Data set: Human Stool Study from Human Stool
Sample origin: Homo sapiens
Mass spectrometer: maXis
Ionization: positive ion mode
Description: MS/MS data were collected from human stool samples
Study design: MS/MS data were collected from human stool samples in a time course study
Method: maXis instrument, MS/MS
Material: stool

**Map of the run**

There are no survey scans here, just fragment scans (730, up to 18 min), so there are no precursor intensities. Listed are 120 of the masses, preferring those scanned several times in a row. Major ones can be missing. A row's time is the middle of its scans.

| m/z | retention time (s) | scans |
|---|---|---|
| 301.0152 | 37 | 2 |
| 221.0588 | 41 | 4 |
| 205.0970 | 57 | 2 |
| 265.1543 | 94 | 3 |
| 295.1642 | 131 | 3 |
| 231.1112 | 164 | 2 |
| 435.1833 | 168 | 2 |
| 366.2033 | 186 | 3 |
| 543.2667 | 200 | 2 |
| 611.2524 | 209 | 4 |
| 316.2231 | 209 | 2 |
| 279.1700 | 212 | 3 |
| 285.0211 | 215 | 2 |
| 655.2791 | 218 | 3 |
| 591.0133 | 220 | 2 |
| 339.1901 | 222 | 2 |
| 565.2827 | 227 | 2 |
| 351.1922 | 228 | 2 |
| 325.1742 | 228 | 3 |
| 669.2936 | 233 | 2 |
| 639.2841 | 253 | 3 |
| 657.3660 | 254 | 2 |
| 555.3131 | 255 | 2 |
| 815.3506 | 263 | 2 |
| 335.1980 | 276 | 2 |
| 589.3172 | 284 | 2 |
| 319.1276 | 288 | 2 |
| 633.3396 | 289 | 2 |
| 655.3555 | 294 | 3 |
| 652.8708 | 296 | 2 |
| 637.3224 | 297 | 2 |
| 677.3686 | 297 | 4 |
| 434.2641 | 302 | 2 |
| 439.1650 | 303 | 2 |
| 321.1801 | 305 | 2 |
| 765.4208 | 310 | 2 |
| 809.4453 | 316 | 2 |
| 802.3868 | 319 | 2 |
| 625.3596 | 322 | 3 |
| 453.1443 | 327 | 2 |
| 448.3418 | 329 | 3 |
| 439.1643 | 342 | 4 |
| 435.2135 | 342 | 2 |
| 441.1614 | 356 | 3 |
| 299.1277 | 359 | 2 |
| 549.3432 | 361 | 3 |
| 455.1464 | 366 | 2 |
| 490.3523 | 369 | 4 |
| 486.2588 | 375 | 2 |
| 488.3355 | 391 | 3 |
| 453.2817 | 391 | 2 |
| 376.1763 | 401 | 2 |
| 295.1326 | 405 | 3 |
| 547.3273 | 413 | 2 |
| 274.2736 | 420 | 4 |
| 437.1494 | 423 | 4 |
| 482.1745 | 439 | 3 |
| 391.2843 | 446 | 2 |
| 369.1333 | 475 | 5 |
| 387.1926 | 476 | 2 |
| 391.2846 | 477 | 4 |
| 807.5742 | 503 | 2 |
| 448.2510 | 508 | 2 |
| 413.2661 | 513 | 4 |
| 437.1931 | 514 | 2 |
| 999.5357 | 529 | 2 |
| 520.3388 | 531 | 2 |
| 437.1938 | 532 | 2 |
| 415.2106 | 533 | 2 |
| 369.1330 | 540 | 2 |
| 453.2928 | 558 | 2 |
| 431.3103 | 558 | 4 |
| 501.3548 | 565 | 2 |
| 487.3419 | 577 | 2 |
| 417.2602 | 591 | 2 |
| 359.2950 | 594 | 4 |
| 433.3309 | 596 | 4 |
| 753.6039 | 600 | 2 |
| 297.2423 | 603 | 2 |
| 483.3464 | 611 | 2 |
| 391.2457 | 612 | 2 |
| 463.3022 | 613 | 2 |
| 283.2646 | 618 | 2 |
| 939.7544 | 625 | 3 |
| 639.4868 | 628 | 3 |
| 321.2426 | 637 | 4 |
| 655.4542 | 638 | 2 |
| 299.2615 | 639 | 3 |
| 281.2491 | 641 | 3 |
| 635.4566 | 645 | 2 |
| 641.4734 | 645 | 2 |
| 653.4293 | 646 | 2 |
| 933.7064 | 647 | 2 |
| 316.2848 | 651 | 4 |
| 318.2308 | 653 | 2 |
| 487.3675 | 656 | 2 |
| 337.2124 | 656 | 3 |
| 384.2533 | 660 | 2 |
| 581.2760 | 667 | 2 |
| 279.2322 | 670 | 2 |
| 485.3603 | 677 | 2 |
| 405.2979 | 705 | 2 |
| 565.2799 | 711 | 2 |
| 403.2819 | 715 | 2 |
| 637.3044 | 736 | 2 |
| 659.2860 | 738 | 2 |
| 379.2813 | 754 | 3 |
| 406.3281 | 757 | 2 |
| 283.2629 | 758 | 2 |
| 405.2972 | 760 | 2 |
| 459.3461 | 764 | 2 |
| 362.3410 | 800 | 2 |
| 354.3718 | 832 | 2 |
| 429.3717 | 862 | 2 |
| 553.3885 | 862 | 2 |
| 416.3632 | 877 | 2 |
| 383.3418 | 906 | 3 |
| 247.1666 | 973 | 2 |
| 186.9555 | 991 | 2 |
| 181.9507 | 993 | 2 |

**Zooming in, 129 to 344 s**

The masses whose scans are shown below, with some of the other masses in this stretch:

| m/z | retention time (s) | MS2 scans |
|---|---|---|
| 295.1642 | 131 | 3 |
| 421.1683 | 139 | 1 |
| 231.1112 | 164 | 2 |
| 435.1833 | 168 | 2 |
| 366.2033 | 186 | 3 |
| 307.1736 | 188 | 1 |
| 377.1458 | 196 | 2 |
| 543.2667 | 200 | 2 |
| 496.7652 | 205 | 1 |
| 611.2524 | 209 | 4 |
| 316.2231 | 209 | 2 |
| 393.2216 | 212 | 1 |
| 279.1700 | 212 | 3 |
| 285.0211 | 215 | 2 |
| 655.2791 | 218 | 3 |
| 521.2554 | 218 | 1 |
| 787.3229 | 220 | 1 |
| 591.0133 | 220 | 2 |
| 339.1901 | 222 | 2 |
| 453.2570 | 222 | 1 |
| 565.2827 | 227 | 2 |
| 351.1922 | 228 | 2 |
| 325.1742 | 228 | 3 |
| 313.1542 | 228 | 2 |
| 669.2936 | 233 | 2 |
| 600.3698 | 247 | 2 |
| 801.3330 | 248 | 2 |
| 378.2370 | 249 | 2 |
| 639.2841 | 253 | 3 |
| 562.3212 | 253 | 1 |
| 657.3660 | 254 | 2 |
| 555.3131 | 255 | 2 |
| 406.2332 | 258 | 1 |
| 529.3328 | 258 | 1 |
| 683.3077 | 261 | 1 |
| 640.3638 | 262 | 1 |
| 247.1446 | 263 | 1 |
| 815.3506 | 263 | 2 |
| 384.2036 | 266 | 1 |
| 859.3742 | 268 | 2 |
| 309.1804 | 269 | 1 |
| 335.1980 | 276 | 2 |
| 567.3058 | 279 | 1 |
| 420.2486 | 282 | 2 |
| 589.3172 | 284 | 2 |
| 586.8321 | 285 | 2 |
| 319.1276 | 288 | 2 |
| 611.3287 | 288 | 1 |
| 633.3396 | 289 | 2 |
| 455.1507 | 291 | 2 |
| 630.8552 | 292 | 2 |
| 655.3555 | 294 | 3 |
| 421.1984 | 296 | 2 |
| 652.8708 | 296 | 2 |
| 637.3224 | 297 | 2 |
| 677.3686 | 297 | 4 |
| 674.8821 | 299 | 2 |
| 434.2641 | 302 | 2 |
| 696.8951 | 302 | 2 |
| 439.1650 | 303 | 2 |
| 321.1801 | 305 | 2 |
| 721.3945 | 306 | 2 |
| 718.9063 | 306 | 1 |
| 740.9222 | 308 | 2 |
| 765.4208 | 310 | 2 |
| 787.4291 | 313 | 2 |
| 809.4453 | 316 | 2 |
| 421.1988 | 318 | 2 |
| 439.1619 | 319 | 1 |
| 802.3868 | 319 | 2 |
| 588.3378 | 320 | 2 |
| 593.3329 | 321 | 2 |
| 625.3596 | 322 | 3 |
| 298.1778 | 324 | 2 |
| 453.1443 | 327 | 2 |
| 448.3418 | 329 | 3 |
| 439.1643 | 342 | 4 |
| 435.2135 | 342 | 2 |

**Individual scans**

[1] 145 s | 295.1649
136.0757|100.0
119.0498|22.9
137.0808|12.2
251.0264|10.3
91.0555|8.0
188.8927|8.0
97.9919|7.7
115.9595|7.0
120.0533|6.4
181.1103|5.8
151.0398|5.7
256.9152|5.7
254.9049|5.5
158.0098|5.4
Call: Ion C15H23N2O4+, likely [M+H]+ of C15H22N2O4; structure open. Confidence 0.96. Likely class: Carboxylic acids and derivatives.
Fragment ions: 119.0498: C8H7O+ (C7H16N2O3 lost); 136.0757: C8H10NO+ (C7H13NO3 lost); 151.0398: C8H7O3+ (C7H16N2O lost)

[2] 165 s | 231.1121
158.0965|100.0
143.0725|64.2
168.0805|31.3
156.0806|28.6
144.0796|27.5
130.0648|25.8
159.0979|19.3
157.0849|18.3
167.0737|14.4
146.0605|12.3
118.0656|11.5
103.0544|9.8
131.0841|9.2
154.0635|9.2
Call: Level 3: C13H14N2O2 | [M+H]+ | Tetrahydroharman-3-carboxylic acid or isomer | CC1NC(C(=O)O)Cc2c1[nH]c1ccccc21.
Fragment ions: 118.0656: C8H8N+ (C5H7NO2 lost); 130.0648: C9H8N+ (C4H7NO2 lost); 143.0725: C10H9N+•; 146.0605: C9H8NO+ (C4H7NO lost); 156.0806: C11H10N+ (C2H5NO2 lost); 158.0965: C11H12N+ (C2H3NO2 lost); 167.0737: C12H9N+•; 168.0805: C12H10N+ (CH5NO2 lost)

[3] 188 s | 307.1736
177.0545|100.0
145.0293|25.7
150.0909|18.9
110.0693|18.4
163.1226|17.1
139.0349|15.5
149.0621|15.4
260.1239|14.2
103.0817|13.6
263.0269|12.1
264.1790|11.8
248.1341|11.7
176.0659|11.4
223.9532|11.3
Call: Small ions: 163.1226 C10H15N2+.

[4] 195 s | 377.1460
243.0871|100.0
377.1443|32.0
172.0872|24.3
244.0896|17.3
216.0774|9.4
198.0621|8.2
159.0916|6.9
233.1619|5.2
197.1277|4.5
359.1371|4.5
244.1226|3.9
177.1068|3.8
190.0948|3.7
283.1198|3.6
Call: C17H20N4O6, [M+H]+: Riboflavin or an isomer (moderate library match). Cc1cc2nc3c(=O)[nH]c(=O)nc-3n(CC(O)C(O)C(O)CO)c2cc1C.
Fragment ions: 172.0872: C10H10N3+; 359.1371: C17H19N4O5+ (H2O lost); 377.1443: C17H21N4O6+ precursor

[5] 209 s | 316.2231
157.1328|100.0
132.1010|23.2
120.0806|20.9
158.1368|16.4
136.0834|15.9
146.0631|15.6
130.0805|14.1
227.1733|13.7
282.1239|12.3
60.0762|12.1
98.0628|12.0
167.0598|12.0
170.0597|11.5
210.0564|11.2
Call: Best ion formula, uncertain: C15H30N3O4+. A better scan would help confirm this.

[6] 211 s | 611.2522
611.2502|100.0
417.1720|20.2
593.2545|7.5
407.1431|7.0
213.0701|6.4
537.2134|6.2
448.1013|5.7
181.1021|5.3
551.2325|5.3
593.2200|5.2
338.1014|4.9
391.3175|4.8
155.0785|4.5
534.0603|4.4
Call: Precursor loses C2H4O2 to 551.2325.

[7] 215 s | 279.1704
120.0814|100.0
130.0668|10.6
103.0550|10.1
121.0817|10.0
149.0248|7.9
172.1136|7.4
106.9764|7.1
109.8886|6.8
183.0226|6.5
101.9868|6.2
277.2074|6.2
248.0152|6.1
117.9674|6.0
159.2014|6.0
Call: Ion C15H23N2O3+, likely [M+H]+ of C15H22N2O3; structure open. Confidence 0.79. Likely class: Carboxylic acids and derivatives.
Fragment ions: 103.0550: C8H7+ (C7H16N2O3 lost); 120.0814: C8H10N+ (C7H13NO3 lost)

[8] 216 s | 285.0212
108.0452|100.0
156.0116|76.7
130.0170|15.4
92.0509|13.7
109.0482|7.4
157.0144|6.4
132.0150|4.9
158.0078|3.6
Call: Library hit: Sulfachloropyridazine; C10H9ClN4O2S; [M+H]+; Nc1ccc(S(=O)(=O)Nc2ccc(Cl)nn2)cc1. Class: Benzenoids / Benzene and substituted derivatives.
Fragment ions: 108.0452: C6H6NO+ (C4H4ClN3OS lost); 130.0170: C4H5ClN3+ (piece *Nc1ccc(Cl)nn1); 156.0116: C6H6NO2S+ (piece *S(=O)(=O)c1ccc(N)cc1)

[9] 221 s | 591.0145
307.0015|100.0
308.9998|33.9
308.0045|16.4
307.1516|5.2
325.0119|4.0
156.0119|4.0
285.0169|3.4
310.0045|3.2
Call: Composition C20H18Cl2N8NaO4S2+; not identified further. Confidence 0.97.

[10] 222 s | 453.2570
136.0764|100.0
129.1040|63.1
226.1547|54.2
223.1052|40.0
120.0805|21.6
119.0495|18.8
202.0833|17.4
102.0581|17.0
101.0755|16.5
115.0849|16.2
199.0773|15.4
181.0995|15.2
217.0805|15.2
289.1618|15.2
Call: Small ions: 136.0764 C8H10NO+, 120.0805 C8H10N+. Often a marker: 136.0764 (tyrosine immonium), 120.0805 (phenylalanine immonium); isomers are possible.

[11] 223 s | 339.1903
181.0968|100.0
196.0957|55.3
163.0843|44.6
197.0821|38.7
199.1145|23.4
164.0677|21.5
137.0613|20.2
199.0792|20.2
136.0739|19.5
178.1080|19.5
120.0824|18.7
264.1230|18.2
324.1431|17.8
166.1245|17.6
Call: Unknown.

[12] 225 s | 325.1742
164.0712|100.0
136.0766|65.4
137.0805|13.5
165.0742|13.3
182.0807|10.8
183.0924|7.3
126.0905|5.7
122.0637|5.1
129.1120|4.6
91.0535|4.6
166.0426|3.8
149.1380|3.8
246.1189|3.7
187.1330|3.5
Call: Best ion formula, uncertain: C16H25N2O5+. The call may need more than this one scan. Confidence 0.61.
Fragment ions: 91.0535: C7H7+; 126.0905: C7H12NO+ (C9H13NO4 lost); 136.0766: C8H10NO+ (C8H15NO4 lost); 164.0712: C9H10NO2+ (C7H15NO3 lost); 182.0807: C9H12NO3+ (C7H13NO2 lost)

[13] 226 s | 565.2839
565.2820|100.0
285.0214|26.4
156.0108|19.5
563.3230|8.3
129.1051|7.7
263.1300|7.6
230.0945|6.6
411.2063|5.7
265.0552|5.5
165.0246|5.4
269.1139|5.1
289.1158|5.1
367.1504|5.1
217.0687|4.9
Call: Best ion formula, uncertain: C24H46NaO13+. Another ion of the same compound would help confirm this.

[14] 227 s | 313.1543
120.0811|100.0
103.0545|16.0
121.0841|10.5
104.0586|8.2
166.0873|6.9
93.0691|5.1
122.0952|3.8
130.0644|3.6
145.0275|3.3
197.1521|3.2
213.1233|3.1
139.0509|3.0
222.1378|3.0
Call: [M+H]+ of C18H20N2O3; a weak lead is Phe-Phe, NC(Cc1ccccc1)C(=O)NC(Cc1ccccc1)C(=O)O or something close to it. Confidence 0.56. Likely class: Carboxylic acids and derivatives.
Fragment ions: 93.0691: C7H9+; 103.0545: C8H7+; 120.0811: C8H10N+ (C10H11NO3 lost); 166.0873: C9H12NO2+ (C9H9NO lost)

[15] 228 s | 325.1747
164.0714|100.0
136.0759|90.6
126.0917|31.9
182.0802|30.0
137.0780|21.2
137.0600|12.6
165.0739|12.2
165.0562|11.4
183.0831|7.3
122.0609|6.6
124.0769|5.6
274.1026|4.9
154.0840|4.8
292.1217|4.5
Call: Best ion formula, uncertain: C16H25N2O5+. The call may need more than this one scan. Confidence 0.64.
Fragment ions: 122.0609: C7H8NO+; 126.0917: C7H12NO+ (C9H13NO4 lost); 136.0759: C8H10NO+ (C8H15NO4 lost); 137.0600: C8H9O2+ (C8H16N2O3 lost); 164.0714: C9H10NO2+ (C7H15NO3 lost)

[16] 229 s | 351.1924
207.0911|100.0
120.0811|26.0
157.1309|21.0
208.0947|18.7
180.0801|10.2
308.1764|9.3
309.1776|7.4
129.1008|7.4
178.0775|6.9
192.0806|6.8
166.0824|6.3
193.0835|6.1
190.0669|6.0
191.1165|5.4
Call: Best ion formula, uncertain: C19H23N6O+. Confidence 0.56.
Fragment ions: 120.0811: C8H10N+; 180.0801: C13H10N+ (C6H13N5O lost); 192.0806: C14H10N+ (C5H13N5O lost); 193.0835: C7H9N6O+ (C12H14 lost); 207.0911: C14H11N2+ (C5H12N4O lost)
Chance of each structure for C19H22N6O [M+H]+: CC(C)C(NCc1ccc(-c2ccccc2-c2nn[nH]n2)cc1)C(N)=O (in silico) (0.11); CCC(=O)N(CCN)Cc1ccc(-c2ccccc2-c2nn[nH]n2)cc1 (0.06); something else (0.83)

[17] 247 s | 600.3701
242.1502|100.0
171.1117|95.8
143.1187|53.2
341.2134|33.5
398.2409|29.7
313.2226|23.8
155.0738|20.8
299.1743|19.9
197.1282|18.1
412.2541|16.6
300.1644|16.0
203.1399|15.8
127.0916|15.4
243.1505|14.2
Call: Ion C27H50N7O8+, likely [M+H]+ of C27H49N7O8; structure open. Confidence 0.94.
Fragment ions: 143.1187: C7H15N2O+; 155.0738: C11H9N+•; 197.1282: C10H17N2O2+; 203.1399: C9H19N2O3+; 242.1502: C11H20N3O3+; 243.1505: C15H19N2O+; 341.2134: C11H29N6O6+; 398.2409: C18H32N5O5+; 412.2541: C19H34N5O5+ (C8H16N2O3 lost)

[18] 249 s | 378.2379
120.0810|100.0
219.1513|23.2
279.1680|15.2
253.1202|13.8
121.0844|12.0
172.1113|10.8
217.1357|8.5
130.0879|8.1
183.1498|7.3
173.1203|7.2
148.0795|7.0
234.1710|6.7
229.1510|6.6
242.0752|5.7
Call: Ion C20H32N3O4+, likely [M+H]+ of C20H31N3O4; structure open. Confidence 0.80.
Fragment ions: 120.0810: C8H10N+; 172.1113: C12H14N+; 183.1498: C10H19N2O+ (C10H13NO3 lost); 234.1710: C11H24NO4+ (C9H8N2 lost)
Chance of each structure for C20H31N3O4 [M+H]+: Phe-Val-Ile, CCC(C)C(NC(=O)C(NC(=O)C(N)Cc1ccccc1)C(C)C)C(=O)O (0.21); Phe-Val-Leu, CC(C)CC(NC(=O)C(NC(=O)C(N)Cc1ccccc1)C(C)C)C(=O)O (0.09); Val-Phe-Ile, CCC(C)C(NC(=O)C(Cc1ccccc1)NC(=O)C(N)C(C)C)C(=O)O (0.08); Leu-Phe-Val, CC(C)CC(N)C(=O)NC(Cc1ccccc1)C(=O)NC(C(=O)O)C(C)C (0.06); Val-Phe-Leu, CC(C)CC(NC(=O)C(Cc1ccccc1)NC(=O)C(N)C(C)C)C(=O)O (0.05); something else (0.51)

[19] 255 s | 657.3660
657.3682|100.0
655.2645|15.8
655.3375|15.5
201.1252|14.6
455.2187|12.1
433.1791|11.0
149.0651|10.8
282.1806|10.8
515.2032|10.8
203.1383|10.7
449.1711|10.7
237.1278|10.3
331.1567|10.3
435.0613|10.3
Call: Composition C28H58NaO15+; not identified further. Another ion of the same compound would help confirm this.

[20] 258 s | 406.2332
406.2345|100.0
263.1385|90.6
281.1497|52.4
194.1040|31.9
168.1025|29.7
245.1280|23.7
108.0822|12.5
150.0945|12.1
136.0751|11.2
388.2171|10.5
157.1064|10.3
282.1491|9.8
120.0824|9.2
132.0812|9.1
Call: Small ions: 168.1025 C9H14NO2+, 132.0812 C9H10N+.

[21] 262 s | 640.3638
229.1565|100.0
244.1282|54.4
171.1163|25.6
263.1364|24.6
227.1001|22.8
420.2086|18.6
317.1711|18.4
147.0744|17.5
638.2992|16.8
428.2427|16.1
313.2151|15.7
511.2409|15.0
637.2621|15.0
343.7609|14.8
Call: Small ions: 171.1163 C13H15+.

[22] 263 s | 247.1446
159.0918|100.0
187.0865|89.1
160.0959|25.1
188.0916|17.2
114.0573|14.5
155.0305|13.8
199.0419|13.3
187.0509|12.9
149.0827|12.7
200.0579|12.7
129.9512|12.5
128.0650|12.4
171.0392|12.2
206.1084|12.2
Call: Small ions: 159.0918 C10H11N2+. Often a marker: 159.0918 (tryptophan immonium); isomers are possible.

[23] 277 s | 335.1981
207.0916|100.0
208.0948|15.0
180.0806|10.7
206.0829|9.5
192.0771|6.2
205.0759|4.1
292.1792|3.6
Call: Likely CN1CCN(Cc2ccc(-c3ccccc3-c3nn[nH]n3)cc2)CC1 (C19H22N6, [M+H]+). Confidence 0.75. Likely class: Benzene and substituted derivatives.
Fragment ions: 180.0806: C13H10N+ (C6H13N5 lost); 205.0759: C14H9N2+ (C5H14N4 lost); 207.0916: C14H11N2+ (C5H12N4 lost)
Chance of each structure for C19H22N6 [M+H]+: CN1CCN(Cc2ccc(-c3ccccc3-c3nn[nH]n3)cc2)CC1 (0.75); CCCCC(N)=NCc1ccc(-c2ccccc2-c2nn[nH]n2)cc1 (0.03); something else (0.22)

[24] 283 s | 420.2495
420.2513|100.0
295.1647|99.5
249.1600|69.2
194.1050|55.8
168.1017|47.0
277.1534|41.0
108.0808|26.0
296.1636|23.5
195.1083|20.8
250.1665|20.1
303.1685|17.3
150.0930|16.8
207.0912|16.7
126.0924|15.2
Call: Best ion formula, uncertain: C22H34N3O5+. Confidence 0.75.
Fragment ions: 108.0808: C7H10N+; 126.0924: C7H12NO+; 168.1017: C9H14NO2+; 194.1050: C10H14N2O2+•; 207.0912: C14H11N2+; 249.1600: C14H21N2O2+ (C8H13NO3 lost); 295.1647: C15H23N2O4+ (C7H11NO lost); 296.1636: C19H22NO2+; 420.2513: C22H34N3O5+ precursor

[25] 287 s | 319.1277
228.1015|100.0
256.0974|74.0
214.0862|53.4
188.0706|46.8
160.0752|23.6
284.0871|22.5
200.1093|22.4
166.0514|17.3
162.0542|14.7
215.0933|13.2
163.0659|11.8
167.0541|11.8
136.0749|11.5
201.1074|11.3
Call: Best ion formula, uncertain: C16H19N2O5+. A better scan would help confirm this. Confidence 0.77.
Fragment ions: 136.0749: C8H10NO+ (C8H9NO4 lost); 160.0752: C10H10NO+ (C6H9NO4 lost); 162.0542: C9H8NO2+ (C7H11NO3 lost); 188.0706: C11H10NO2+ (C5H9NO3 lost); 214.0862: C13H12NO2+ (C3H7NO3 lost); 215.0933: C13H13NO2+•; 228.1015: C14H14NO2+ (C2H5NO3 lost); 256.0974: C15H14NO3+ (CH5NO2 lost)

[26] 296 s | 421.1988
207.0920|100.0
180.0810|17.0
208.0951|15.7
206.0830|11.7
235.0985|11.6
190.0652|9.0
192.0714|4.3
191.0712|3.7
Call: Ion C22H25N6O3+, likely [M+H]+ of C22H24N6O3; structure open. Confidence 0.73.
Fragment ions: 180.0810: C13H10N+; 190.0652: C14H8N+; 207.0920: C14H11N2+; 235.0985: C14H11N4+ (C8H14N2O3 lost)

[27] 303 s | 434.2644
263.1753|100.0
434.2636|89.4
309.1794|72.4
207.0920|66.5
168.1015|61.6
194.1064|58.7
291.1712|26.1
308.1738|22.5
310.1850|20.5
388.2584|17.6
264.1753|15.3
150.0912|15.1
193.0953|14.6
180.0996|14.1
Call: Composition C23H36N3O5+; not identified further. Confidence 0.94.
Fragment ions: 150.0912: C9H12NO+; 168.1015: C9H14NO2+; 207.0920: C14H11N2+; 263.1753: C15H23N2O2+ (C8H13NO3 lost); 291.1712: C16H23N2O3+ (C7H13NO2 lost); 308.1738: C16H24N2O4+•; 388.2584: C22H34N3O3+ (CH2O2 lost); 434.2636: C23H36N3O5+ precursor

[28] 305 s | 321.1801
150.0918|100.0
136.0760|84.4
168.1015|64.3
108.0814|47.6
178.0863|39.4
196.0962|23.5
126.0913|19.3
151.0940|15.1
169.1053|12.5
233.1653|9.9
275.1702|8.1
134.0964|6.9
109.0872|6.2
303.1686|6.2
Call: Composition C17H25N2O4+; not identified further. Confidence 1.00.
Fragment ions: 108.0814: C7H10N+; 126.0913: C7H12NO+ (C10H13NO3 lost); 134.0964: C9H12N+ (C8H13NO4 lost); 136.0760: C8H10NO+ (C9H15NO3 lost); 150.0918: C9H12NO+ (C8H13NO3 lost); 168.1015: C9H14NO2+ (C8H11NO2 lost); 178.0863: C10H12NO2+ (C7H13NO2 lost); 196.0962: C10H14NO3+ (C7H11NO lost); 233.1653: C14H21N2O+ (C3H4O3 lost)

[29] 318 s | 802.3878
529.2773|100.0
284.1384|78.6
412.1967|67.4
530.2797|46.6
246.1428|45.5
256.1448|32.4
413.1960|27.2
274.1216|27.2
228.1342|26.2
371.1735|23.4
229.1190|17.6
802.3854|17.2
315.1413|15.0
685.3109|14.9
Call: Ion C40H52N9O9+, likely [M+H]+ of C40H51N9O9; structure open. Confidence 0.90. Likely class: Carboxylic acids and derivatives.
Fragment ions: 228.1342: C10H18N3O3+; 256.1448: C15H18N3O+; 529.2773: C26H37N6O6+; 802.3854: C40H52N9O9+ precursor
Chance of each structure for C40H51N9O9 [M+H]+: CC(C)C(NC(=O)C(CCC(N)=O)NC(=O)C(Cc1c[nH]c2ccccc12)NC(=O)C1CCCN1C(=O)C(Cc1c[nH]c2ccccc12)NC(=O)C(N)CO)C(=O)O (in silico) (0.18); something else (0.82)

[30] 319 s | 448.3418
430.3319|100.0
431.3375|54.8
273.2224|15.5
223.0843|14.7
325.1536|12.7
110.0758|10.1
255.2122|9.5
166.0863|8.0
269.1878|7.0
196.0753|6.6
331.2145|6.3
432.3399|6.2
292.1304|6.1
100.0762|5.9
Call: Composition C27H46NO4+; not identified further. Confidence 0.98. Likely class: Steroids and steroid derivatives.
Fragment ions: 100.0762: C5H10NO+; 166.0863: C9H12NO2+; 196.0753: C13H10NO+; 223.0843: C11H13NO4+•; 255.2122: C19H27+ (C8H19NO4 lost); 273.2224: C19H29O+ (C8H17NO3 lost); 430.3319: C27H44NO3+ (H2O lost)

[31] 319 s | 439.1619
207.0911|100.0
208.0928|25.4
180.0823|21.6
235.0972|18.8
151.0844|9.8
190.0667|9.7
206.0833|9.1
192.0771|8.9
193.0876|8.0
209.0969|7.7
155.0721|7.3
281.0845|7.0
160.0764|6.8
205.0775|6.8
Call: Ion C23H19N8O2+, likely [M+H]+ of C23H18N8O2; structure open. Confidence 0.79.
Fragment ions: 160.0764: C10H10NO+; 192.0771: C9H10N3O2+; 207.0911: C14H11N2+; 235.0972: C14H11N4+
Chance of each structure for C23H18N8O2 [M+H]+: CC#COc1n[nH]c(=O)c2nc(C)n(Cc3ccc(-c4ccccc4-c4nn[nH]n4)cc3)c12 (0.22); something else (0.78)

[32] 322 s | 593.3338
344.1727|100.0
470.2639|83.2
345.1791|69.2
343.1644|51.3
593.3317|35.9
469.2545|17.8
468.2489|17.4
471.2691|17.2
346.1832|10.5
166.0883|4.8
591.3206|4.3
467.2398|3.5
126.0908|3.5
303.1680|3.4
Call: Ion C33H45N4O6+, likely [M+H]+ of C33H44N4O6; structure open. Confidence 0.98. Likely class: Tetrapyrroles and derivatives.
Fragment ions: 343.1644: C19H23N2O4+; 344.1727: C19H24N2O4+•; 468.2489: C26H34N3O5+ (C7H11NO lost); 470.2639: C26H36N3O5+ (C7H9NO lost); 593.3317: C33H45N4O6+ precursor
Chance of each structure for C33H44N4O6 [M+H]+: Urobilinogen, CCC1=C(C)C(Cc2[nH]c(Cc3[nH]c(CC4NC(=O)C(C)=C4CC)c(C)c3CCC(=O)O)c(CCC(=O)O)c2C)NC1=O (0.49); CCC1=C(C)C(Cc2[nH]c(Cc3[nH]c(CC4NC(=O)C(CC)=C4C)c(C)c3CCC(=O)O)c(CCC(=O)O)c2C)NC1=O (0.03); CCC=C(C)C(Cc1[nH]c(C=C2N=C(CC3NC(=O)C(C)=C3CC)C(C)=C2CCC(=O)O)c(CCC(=O)O)c1C)NC=O (0.03); something else (0.45)

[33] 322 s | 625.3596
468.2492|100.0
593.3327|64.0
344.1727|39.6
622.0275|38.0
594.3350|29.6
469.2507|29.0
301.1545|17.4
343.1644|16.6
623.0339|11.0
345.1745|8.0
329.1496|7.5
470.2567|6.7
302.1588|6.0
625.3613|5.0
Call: Ion C34H49N4O7+, likely [M+H]+ of C34H48N4O7; structure open. Confidence 0.94.
Fragment ions: 301.1545: C17H21N2O3+; 329.1496: C18H21N2O4+; 343.1644: C19H23N2O4+; 344.1727: C19H24N2O4+•; 468.2492: C26H34N3O5+ (C8H15NO2 lost); 593.3327: C33H45N4O6+ (CH4O lost); 625.3613: C34H49N4O7+ precursor

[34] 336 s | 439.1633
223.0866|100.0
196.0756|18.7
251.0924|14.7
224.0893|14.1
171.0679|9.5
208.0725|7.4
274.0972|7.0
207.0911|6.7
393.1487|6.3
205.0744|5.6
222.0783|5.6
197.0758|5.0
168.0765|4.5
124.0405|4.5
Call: Ion C22H24ClN6O2+, likely [M+H]+ of C22H23ClN6O2; structure open. Confidence 0.95.
Fragment ions: 168.0765: C7H10N3O2+; 171.0679: C8H12ClN2+; 196.0756: C13H10NO+; 205.0744: C8H14ClN2O2+; 207.0911: C14H11N2+; 222.0783: C12H8N5+; 223.0866: C14H11N2O+; 251.0924: C14H11N4O+ (C8H13ClN2O lost); 274.0972: C17H12N3O+ (C5H12ClN3O lost)

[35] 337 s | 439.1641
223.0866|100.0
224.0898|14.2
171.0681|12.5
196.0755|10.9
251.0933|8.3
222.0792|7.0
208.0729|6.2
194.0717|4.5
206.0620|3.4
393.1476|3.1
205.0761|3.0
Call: Ion C22H24ClN6O2+, likely [M+H]+ of C22H23ClN6O2; structure open. Confidence 0.98.
Fragment ions: 171.0681: C8H12ClN2+; 194.0717: C12H8N3+; 196.0755: C13H10NO+; 222.0792: C11H13ClN3+; 223.0866: C14H11N2O+; 251.0933: C14H11N4O+ (C8H13ClN2O lost)

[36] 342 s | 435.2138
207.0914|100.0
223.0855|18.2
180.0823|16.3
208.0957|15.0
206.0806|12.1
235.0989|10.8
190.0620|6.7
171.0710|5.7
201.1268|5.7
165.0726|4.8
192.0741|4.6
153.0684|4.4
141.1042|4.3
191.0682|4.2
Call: Best ion formula, uncertain: C23H27N6O3+. Confidence 0.64.
Fragment ions: 190.0620: C9H8N3O2+; 191.0682: C7H7N6O+; 201.1268: C14H17O+; 206.0806: C11H12NO3+; 207.0914: C14H11N2+; 223.0855: C12H9N5+•; 235.0989: C14H11N4+

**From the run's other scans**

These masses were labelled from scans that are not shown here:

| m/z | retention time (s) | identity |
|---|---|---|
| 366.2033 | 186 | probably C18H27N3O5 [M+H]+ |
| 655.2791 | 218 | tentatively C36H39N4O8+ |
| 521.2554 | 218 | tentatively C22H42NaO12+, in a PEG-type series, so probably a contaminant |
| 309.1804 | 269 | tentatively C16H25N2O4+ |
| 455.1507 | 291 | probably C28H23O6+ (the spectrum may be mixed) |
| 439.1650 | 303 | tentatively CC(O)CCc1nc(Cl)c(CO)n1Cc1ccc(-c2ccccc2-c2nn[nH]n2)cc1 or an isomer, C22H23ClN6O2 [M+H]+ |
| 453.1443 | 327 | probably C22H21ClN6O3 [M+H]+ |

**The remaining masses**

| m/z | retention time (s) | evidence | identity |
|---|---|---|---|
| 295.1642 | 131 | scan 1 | probably C15H22N2O4 [M+H]+ |
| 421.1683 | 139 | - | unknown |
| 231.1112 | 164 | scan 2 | tentatively Tetrahydroharman-3-carboxylic acid or an isomer, C13H14N2O2 [M+H]+ |
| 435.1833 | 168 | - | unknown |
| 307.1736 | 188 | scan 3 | unknown |
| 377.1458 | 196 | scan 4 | tentatively Riboflavin or an isomer, C17H20N4O6 [M+H]+ |
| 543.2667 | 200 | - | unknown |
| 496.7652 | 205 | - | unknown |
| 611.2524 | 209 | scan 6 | unknown |
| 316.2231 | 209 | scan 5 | tentatively C15H30N3O4+ |
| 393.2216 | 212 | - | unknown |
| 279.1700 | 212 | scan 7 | probably C15H22N2O3 [M+H]+ |
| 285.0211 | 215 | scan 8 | putatively Sulfachloropyridazine, C10H9ClN4O2S [M+H]+, often an added standard |
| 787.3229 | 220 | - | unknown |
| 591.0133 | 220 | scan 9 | C20H18Cl2N8NaO4S2+ |
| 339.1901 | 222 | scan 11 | unknown |
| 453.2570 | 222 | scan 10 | unknown |
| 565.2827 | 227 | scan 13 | tentatively C24H46NaO13+, in a PEG-type series, so probably a contaminant |
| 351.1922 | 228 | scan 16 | tentatively C19H23N6O+ |
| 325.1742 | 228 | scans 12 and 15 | tentatively C16H25N2O5+ |
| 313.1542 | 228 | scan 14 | tentatively Phe-Phe or an isomer, C18H20N2O3 [M+H]+ |
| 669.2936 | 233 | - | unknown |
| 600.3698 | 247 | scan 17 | probably C27H49N7O8 [M+H]+ |
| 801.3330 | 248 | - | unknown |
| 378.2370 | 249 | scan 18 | probably C20H31N3O4 [M+H]+ |
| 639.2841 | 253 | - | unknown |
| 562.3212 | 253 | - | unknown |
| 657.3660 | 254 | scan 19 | probably C28H58NaO15+ |
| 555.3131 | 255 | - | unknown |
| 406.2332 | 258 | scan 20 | unknown |
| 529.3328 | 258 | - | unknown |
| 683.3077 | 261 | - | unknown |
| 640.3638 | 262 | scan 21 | unknown |
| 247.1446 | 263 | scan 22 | unknown |
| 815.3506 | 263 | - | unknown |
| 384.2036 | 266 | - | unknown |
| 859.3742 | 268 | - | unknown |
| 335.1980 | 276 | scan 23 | likely CN1CCN(Cc2ccc(-c3ccccc3-c3nn[nH]n3)cc2)CC1, C19H22N6 [M+H]+ |
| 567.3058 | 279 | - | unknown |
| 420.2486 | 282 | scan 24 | tentatively C22H34N3O5+ |
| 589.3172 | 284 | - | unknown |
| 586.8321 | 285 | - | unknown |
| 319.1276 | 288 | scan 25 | tentatively C16H19N2O5+ |
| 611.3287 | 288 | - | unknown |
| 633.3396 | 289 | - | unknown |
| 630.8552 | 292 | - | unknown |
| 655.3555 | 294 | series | likely an ethoxylated polymer, one of a series with steps of C2H4O |
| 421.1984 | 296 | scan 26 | probably C22H24N6O3 [M+H]+ |
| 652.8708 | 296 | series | likely an ethoxylated polymer, one of a series with steps of C2H4O |
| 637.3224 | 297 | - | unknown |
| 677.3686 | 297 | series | likely an ethoxylated polymer, one of a series with steps of C2H4O |
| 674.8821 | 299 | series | likely an ethoxylated polymer, one of a series with steps of C2H4O |
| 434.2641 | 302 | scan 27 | C23H36N3O5+ |
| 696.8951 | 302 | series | likely an ethoxylated polymer, one of a series with steps of C2H4O |
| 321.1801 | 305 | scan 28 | C17H25N2O4+ |
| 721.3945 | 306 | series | likely an ethoxylated polymer, one of a series with steps of C2H4O |
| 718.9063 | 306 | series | likely an ethoxylated polymer, one of a series with steps of C2H4O |
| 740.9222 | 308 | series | likely an ethoxylated polymer, one of a series with steps of C2H4O |
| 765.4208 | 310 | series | likely an ethoxylated polymer, one of a series with steps of C2H4O |
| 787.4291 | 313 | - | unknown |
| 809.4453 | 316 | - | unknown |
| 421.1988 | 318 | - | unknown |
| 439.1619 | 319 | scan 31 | probably C23H18N8O2 [M+H]+ |
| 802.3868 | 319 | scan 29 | probably C40H51N9O9 [M+H]+ |
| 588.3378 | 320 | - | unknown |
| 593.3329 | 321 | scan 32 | probably C33H44N4O6 [M+H]+ |
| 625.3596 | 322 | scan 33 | probably C34H48N4O7 [M+H]+ |
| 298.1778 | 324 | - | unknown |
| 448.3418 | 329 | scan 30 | C27H46NO4+ |
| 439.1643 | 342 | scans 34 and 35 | probably C22H23ClN6O2 [M+H]+ |
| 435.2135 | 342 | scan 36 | tentatively C23H27N6O3+ |